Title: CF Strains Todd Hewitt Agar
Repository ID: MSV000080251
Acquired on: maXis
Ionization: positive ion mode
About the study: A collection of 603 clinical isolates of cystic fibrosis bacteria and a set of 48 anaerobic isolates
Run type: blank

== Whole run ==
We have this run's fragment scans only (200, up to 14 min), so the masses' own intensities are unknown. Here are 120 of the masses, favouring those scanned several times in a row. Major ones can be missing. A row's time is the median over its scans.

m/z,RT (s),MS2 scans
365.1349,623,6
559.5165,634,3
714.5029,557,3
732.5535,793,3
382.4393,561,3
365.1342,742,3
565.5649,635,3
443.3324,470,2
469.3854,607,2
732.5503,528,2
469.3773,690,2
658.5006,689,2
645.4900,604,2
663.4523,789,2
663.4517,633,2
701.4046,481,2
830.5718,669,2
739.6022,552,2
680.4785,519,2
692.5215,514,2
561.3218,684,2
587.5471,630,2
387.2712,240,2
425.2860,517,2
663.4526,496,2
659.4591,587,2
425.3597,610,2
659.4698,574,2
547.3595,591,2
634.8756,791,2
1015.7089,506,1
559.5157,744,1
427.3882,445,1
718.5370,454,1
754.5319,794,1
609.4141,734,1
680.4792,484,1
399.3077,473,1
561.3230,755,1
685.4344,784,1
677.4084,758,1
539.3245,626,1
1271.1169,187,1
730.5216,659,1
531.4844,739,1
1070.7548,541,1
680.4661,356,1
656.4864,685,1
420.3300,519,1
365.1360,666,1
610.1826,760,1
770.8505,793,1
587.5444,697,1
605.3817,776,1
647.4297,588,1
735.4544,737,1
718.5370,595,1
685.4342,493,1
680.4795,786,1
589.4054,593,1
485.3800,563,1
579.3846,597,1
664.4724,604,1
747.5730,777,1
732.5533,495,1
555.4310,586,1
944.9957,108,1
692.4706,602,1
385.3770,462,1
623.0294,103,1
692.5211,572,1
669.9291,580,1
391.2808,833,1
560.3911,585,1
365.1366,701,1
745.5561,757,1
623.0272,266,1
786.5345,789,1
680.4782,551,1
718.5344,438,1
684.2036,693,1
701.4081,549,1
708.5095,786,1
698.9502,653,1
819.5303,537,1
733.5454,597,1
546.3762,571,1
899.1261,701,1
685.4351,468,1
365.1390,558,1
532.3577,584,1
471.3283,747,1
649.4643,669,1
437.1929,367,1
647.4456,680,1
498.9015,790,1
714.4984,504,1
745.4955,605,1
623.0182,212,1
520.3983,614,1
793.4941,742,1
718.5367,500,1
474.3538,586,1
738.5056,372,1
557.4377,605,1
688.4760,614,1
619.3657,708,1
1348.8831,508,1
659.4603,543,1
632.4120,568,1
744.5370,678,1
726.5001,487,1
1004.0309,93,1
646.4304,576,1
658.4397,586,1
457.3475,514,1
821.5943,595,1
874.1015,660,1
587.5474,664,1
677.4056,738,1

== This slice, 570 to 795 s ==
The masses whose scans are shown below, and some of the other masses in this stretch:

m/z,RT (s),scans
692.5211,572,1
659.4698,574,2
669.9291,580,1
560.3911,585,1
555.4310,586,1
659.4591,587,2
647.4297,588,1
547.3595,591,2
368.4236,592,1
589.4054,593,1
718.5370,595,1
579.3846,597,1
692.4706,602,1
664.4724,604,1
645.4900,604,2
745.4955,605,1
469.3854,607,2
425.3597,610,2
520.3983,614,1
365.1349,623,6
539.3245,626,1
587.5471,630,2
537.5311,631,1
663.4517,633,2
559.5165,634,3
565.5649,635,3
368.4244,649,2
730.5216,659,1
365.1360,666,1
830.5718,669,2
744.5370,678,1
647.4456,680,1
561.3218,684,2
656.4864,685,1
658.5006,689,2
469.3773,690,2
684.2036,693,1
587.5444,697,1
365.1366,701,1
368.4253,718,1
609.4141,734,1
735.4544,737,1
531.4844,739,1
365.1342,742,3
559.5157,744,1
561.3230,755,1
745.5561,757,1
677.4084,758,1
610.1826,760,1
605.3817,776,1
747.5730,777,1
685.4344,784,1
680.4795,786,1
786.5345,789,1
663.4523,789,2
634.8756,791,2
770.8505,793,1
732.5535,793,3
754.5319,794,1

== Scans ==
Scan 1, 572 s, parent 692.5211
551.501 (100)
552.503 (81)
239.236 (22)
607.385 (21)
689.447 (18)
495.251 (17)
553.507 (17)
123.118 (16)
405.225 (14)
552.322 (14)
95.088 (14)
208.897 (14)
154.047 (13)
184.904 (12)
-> PE 32:0, C37H74NO8P, [M+H]+; phosphatidylethanolamine by its class-specific fragments.
Peak assignments: 239.236 = C16H31O+ | 551.501 = C35H67O4+

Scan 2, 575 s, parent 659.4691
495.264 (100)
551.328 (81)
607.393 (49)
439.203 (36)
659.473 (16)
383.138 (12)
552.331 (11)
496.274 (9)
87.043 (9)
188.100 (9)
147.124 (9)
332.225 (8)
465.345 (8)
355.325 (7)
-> Ion formula probably C34H68NaO10+. Another ion of the same compound would help confirm this. Some main peaks are unassigned, so the spectrum may be mixed.

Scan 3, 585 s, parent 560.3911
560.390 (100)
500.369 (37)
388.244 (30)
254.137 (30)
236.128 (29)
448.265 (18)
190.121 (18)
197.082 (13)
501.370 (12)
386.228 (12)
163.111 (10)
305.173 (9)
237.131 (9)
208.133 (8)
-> Ion C31H55NNaO6+, likely [M+Na]+ of C31H55NO6; structure open. (p = 0.82).
Peak assignments: 163.111 = C11H15O+ | 190.121 = C12H16NO+ | 197.082 = C10H13O4+ | 208.133 = C12H18NO2+ | 236.128 = C13H18NO3+ | 386.228 = C21H33NNaO4+ | 388.244 = C21H35NNaO4+ | 448.265 = C23H39NNaO6+ | 500.369 = C29H51NNaO4+ (C2H4O2 lost) | 560.390 = precursor

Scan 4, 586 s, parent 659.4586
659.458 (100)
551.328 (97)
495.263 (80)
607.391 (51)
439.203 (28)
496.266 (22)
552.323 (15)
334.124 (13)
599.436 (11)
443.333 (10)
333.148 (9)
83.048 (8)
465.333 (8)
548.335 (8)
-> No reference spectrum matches. No formula scored well. Losses from the precursor: C2H4O2 to 599.436.

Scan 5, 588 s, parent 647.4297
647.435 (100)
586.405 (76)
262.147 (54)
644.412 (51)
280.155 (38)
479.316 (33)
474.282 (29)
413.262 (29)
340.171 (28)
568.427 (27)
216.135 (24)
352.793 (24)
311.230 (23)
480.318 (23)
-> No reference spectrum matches. No formula scored well.

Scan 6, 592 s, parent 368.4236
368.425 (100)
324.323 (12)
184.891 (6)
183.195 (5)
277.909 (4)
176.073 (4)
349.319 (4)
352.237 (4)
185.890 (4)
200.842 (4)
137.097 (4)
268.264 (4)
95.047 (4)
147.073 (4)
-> Ion formula probably C25H54N+. A better scan would help confirm this.

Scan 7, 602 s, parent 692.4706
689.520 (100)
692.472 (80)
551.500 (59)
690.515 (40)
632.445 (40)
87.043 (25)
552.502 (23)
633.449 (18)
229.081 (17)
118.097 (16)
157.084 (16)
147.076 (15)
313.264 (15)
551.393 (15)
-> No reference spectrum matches. No formula scored well. Losses from the precursor: C2H4O2 to 632.445. Fragments with one fitting formula: 118.097 C4H12N3O+, 87.043 C4H7O2+.

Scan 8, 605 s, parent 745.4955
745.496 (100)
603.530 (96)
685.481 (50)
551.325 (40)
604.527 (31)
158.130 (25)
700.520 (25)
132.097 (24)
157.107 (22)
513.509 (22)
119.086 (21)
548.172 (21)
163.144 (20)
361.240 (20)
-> Ion formula probably C38H75NaO10P+.
Peak assignments: 119.086 = C9H11+ | 551.325 = C25H53NaO9P+ | 603.530 = C37H72NaO4+ | 745.496 = precursor

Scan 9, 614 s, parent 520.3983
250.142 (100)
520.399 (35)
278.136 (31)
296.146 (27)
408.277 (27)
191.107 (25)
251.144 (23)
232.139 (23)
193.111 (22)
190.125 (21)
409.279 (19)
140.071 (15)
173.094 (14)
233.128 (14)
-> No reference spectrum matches. No formula scored well. Fragments with one fitting formula: 140.071 C7H10NO2+.

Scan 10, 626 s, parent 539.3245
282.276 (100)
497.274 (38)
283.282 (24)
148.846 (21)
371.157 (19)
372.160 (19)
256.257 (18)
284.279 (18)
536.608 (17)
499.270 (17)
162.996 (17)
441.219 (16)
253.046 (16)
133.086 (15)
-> Composition C31H49NaO4P+; not identified further. Another ion of the same compound would help confirm this. Some main peaks are unassigned, so the spectrum may be mixed.

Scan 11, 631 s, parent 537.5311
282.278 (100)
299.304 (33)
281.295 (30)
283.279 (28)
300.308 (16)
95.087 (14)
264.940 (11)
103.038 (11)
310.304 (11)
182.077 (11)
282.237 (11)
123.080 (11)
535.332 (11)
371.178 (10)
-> Ion C34H69N2O2+, likely [M+H]+ of C34H68N2O2; structure open. A better scan would help confirm this. (p = 0.73).
Peak assignments: 123.080 = C8H11O+ | 281.295 = C18H37N2+ | 282.278 = C18H36NO+ | 299.304 = C18H39N2O+
Chance of each structure for C34H68N2O2 [M+H]+: N-[2-(hexadecanoylamino)ethyl]hexadecanamide, CCCCCCCCCCCCCCCC(=O)NCCNC(=O)CCCCCCCCCCCCCCC (0.26) | 2-hexyl-N-[2-(2-hexyldecanoylamino)ethyl]decanamide, CCCCCCCCC(CCCCCC)C(=O)NCCNC(=O)C(CCCCCC)CCCCCCCC (0.04) | other (0.70)

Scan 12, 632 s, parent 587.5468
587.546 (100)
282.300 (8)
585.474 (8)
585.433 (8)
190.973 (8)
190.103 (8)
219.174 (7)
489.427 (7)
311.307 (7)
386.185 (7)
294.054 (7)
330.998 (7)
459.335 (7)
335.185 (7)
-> Ion formula probably C36H72N2NaO2+. Another ion of the same compound would help confirm this.

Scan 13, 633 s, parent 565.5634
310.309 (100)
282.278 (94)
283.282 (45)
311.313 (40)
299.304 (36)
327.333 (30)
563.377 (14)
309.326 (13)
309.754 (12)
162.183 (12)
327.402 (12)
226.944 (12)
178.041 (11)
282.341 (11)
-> Tentatively N-[2-(hexadecanoylamino)ethyl]octadecanamide, CCCCCCCCCCCCCCCCCC(=O)NCCNC(=O)CCCCCCCCCCCCCCC or a related isomer (C36H72N2O2, [M+H]+). A better scan would help confirm this. (p = 0.68).
Peak assignments: 282.278 = C18H36NO+ | 299.304 = C18H39N2O+ | 309.326 = C20H41N2+ | 310.309 = C20H40NO+

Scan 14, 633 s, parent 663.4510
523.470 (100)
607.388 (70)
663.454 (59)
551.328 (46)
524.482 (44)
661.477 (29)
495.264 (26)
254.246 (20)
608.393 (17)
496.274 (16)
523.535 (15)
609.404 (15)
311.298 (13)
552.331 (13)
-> Ion formula probably C42H64O4P+.

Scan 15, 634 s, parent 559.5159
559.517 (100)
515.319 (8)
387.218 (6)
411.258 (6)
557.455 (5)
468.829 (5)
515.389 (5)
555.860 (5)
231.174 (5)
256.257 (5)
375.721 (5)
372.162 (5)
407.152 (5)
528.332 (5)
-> Elutes with scan 11, and together they fit one molecule, C34H68N2O2, as [M+H]+ there and [M+Na]+ here. That would make the ion C34H68N2NaO2+.

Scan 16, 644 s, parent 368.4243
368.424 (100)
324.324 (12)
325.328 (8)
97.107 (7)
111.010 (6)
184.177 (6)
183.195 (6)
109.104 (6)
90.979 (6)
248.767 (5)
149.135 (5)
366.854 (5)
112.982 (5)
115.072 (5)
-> Ion formula probably C25H54N+. A better scan would help confirm this.

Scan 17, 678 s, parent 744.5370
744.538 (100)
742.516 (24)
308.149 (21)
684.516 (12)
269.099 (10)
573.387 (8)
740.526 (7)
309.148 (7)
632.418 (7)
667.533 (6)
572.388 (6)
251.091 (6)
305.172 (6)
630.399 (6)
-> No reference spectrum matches. No formula scored well. Losses from the precursor: C2H4O2 to 684.516.

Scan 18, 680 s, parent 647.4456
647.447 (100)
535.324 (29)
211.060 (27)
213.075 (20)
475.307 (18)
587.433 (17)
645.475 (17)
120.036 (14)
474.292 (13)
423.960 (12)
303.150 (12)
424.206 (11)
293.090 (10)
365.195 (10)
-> Ion formula probably C36H64NaO8+. A better scan would help confirm this.

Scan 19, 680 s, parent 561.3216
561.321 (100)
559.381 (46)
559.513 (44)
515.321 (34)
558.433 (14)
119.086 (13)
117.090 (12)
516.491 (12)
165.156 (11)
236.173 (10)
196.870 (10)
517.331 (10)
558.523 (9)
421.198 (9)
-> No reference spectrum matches. No formula scored well. Losses from the precursor: CO2 to 517.331. Fragments with one fitting formula: 119.086 C9H11+.

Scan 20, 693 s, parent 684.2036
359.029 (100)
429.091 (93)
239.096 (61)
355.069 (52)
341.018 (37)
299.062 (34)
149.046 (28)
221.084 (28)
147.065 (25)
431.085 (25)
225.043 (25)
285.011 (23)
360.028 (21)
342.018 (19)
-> Likely siloxane background ion. A better scan would help confirm this. (p = 0.93)

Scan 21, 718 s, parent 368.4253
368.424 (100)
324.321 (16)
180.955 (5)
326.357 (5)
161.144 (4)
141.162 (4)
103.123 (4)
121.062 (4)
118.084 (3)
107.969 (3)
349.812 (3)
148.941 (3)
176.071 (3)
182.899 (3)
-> Ion formula probably C25H54N+.

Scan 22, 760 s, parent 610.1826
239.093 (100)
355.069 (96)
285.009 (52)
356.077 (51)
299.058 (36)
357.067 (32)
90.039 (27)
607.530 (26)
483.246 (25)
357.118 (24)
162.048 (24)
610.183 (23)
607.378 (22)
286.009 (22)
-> Likely siloxane background ion. A better scan would help confirm this. (p = 0.93)

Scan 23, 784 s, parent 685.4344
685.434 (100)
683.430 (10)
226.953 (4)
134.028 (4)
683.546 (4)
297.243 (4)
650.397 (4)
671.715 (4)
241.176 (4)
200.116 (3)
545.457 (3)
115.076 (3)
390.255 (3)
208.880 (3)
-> Composition C42H63NaO4P+; not identified further. Another ion of the same compound would help confirm this.

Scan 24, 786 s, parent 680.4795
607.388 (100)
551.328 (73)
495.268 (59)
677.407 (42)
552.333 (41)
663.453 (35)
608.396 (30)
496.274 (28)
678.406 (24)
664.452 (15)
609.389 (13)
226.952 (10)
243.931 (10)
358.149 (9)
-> Likely Tris(2,4-di-tert-butylphenyl)phosphate, CC(C)(C)c1ccc(OP(=O)(Oc2ccc(C(C)(C)C)cc2C(C)(C)C)Oc2ccc(C(C)(C)C)cc2C(C)(C)C)c(C(C)(C)C)c1 (C42H63O4P, [M+NH4]+). (p = 0.79).
Peak assignments: 495.268 = C30H40O4P+ | 551.328 = C34H48O4P+ | 607.388 = C38H56O4P+ (C4H11N lost) | 663.453 = C42H64O4P+ (NH3 lost) | 664.452 = C41H63NO4P+ (CH4 lost)
Chance of each structure for C42H63O4P [M+NH4]+: Tris(2,4-di-tert-butylphenyl)phosphate, CC(C)(C)c1ccc(OP(=O)(Oc2ccc(C(C)(C)C)cc2C(C)(C)C)Oc2ccc(C(C)(C)C)cc2C(C)(C)C)c(C(C)(C)C)c1 (0.79) | other (0.21)

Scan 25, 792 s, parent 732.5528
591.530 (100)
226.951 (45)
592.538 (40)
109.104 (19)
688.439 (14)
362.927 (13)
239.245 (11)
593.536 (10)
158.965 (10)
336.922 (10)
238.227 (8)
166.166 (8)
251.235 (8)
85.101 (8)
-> Ion C40H79NO8P+, likely [M+H]+ of C40H78NO8P; structure open. (p = 0.90).
Peak assignments: 85.101 = C6H13+ | 251.235 = C17H31O+ | 591.530 = C38H71O4+ | 592.538 = C34H75NO4P+

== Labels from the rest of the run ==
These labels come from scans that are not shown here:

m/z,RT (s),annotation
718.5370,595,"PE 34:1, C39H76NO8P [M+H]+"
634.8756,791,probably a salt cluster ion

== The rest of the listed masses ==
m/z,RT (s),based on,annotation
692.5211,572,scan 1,"PE 32:0, C37H74NO8P [M+H]+"
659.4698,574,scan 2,tentatively C34H68NaO10+ (the spectrum may be mixed)
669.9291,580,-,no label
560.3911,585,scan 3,probably C31H55NO6 [M+Na]+
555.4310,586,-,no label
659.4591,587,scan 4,no label
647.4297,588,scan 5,no label
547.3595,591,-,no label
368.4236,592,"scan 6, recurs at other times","tentatively C25H54N+ (perhaps background, or a peak's tail)"
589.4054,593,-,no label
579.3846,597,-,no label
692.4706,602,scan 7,no label
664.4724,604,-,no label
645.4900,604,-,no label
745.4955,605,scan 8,tentatively C38H75NaO10P+
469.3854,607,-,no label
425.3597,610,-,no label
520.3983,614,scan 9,no label
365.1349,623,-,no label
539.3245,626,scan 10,probably C31H49NaO4P+ (the spectrum may be mixed)
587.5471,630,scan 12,tentatively C36H72N2NaO2+
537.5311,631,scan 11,probably C34H68N2O2 [M+H]+
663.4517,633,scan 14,tentatively C42H64O4P+
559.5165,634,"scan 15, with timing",probably [M+Na]+ of the molecule that gives 537.5311 (C34H68N2O2)
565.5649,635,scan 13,"tentatively N-[2-(hexadecanoylamino)ethyl]octadecanamide or an isomer, C36H72N2O2 [M+H]+, usually a lab contaminant"
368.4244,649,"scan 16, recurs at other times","tentatively C25H54N+ (perhaps background, or a peak's tail)"
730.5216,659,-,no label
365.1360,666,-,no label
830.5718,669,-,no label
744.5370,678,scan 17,no label
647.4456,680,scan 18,tentatively C36H64NaO8+
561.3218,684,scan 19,no label
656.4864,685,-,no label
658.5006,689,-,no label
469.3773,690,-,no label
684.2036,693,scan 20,probably a siloxane background ion
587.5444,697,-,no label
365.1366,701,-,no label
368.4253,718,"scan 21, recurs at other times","tentatively C25H54N+ (perhaps background, or a peak's tail)"
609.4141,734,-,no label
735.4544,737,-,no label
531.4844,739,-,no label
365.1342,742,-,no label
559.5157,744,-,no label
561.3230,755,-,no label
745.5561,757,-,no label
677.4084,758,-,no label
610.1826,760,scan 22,probably a siloxane background ion
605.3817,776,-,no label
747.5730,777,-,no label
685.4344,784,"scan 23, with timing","probably [M+Na]+ of the molecule that gives 680.4795 (likely Tris(2,4-di-tert-butylphenyl)phosphate), usually a lab contaminant"
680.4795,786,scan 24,"likely Tris(2,4-di-tert-butylphenyl)phosphate, C42H63O4P [M+NH4]+, usually a lab contaminant"
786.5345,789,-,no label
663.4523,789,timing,"probably [M+H]+ of the molecule that gives 680.4795 (likely Tris(2,4-di-tert-butylphenyl)phosphate), usually a lab contaminant"
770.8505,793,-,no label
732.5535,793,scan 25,probably C40H78NO8P [M+H]+
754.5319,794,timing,probably [M+Na]+ of the molecule that gives 732.5535 (C40H78NO8P)

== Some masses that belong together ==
- At 631 s, 2 masses probably come from one molecule, C34H68N2O2: 537.5311 [M+H]+ and 559.5165 [M+Na]+.
- At 786 s, 3 masses probably come from one molecule, likely Tris(2,4-di-tert-butylphenyl)phosphate (C42H63O4P), usually a lab contaminant: 680.4795 [M+NH4]+, 663.4523 [M+H]+ and 685.4344 [M+Na]+.
- At 793 s, 2 masses probably come from one molecule, C40H78NO8P: 732.5535 [M+H]+ and 754.5319 [M+Na]+.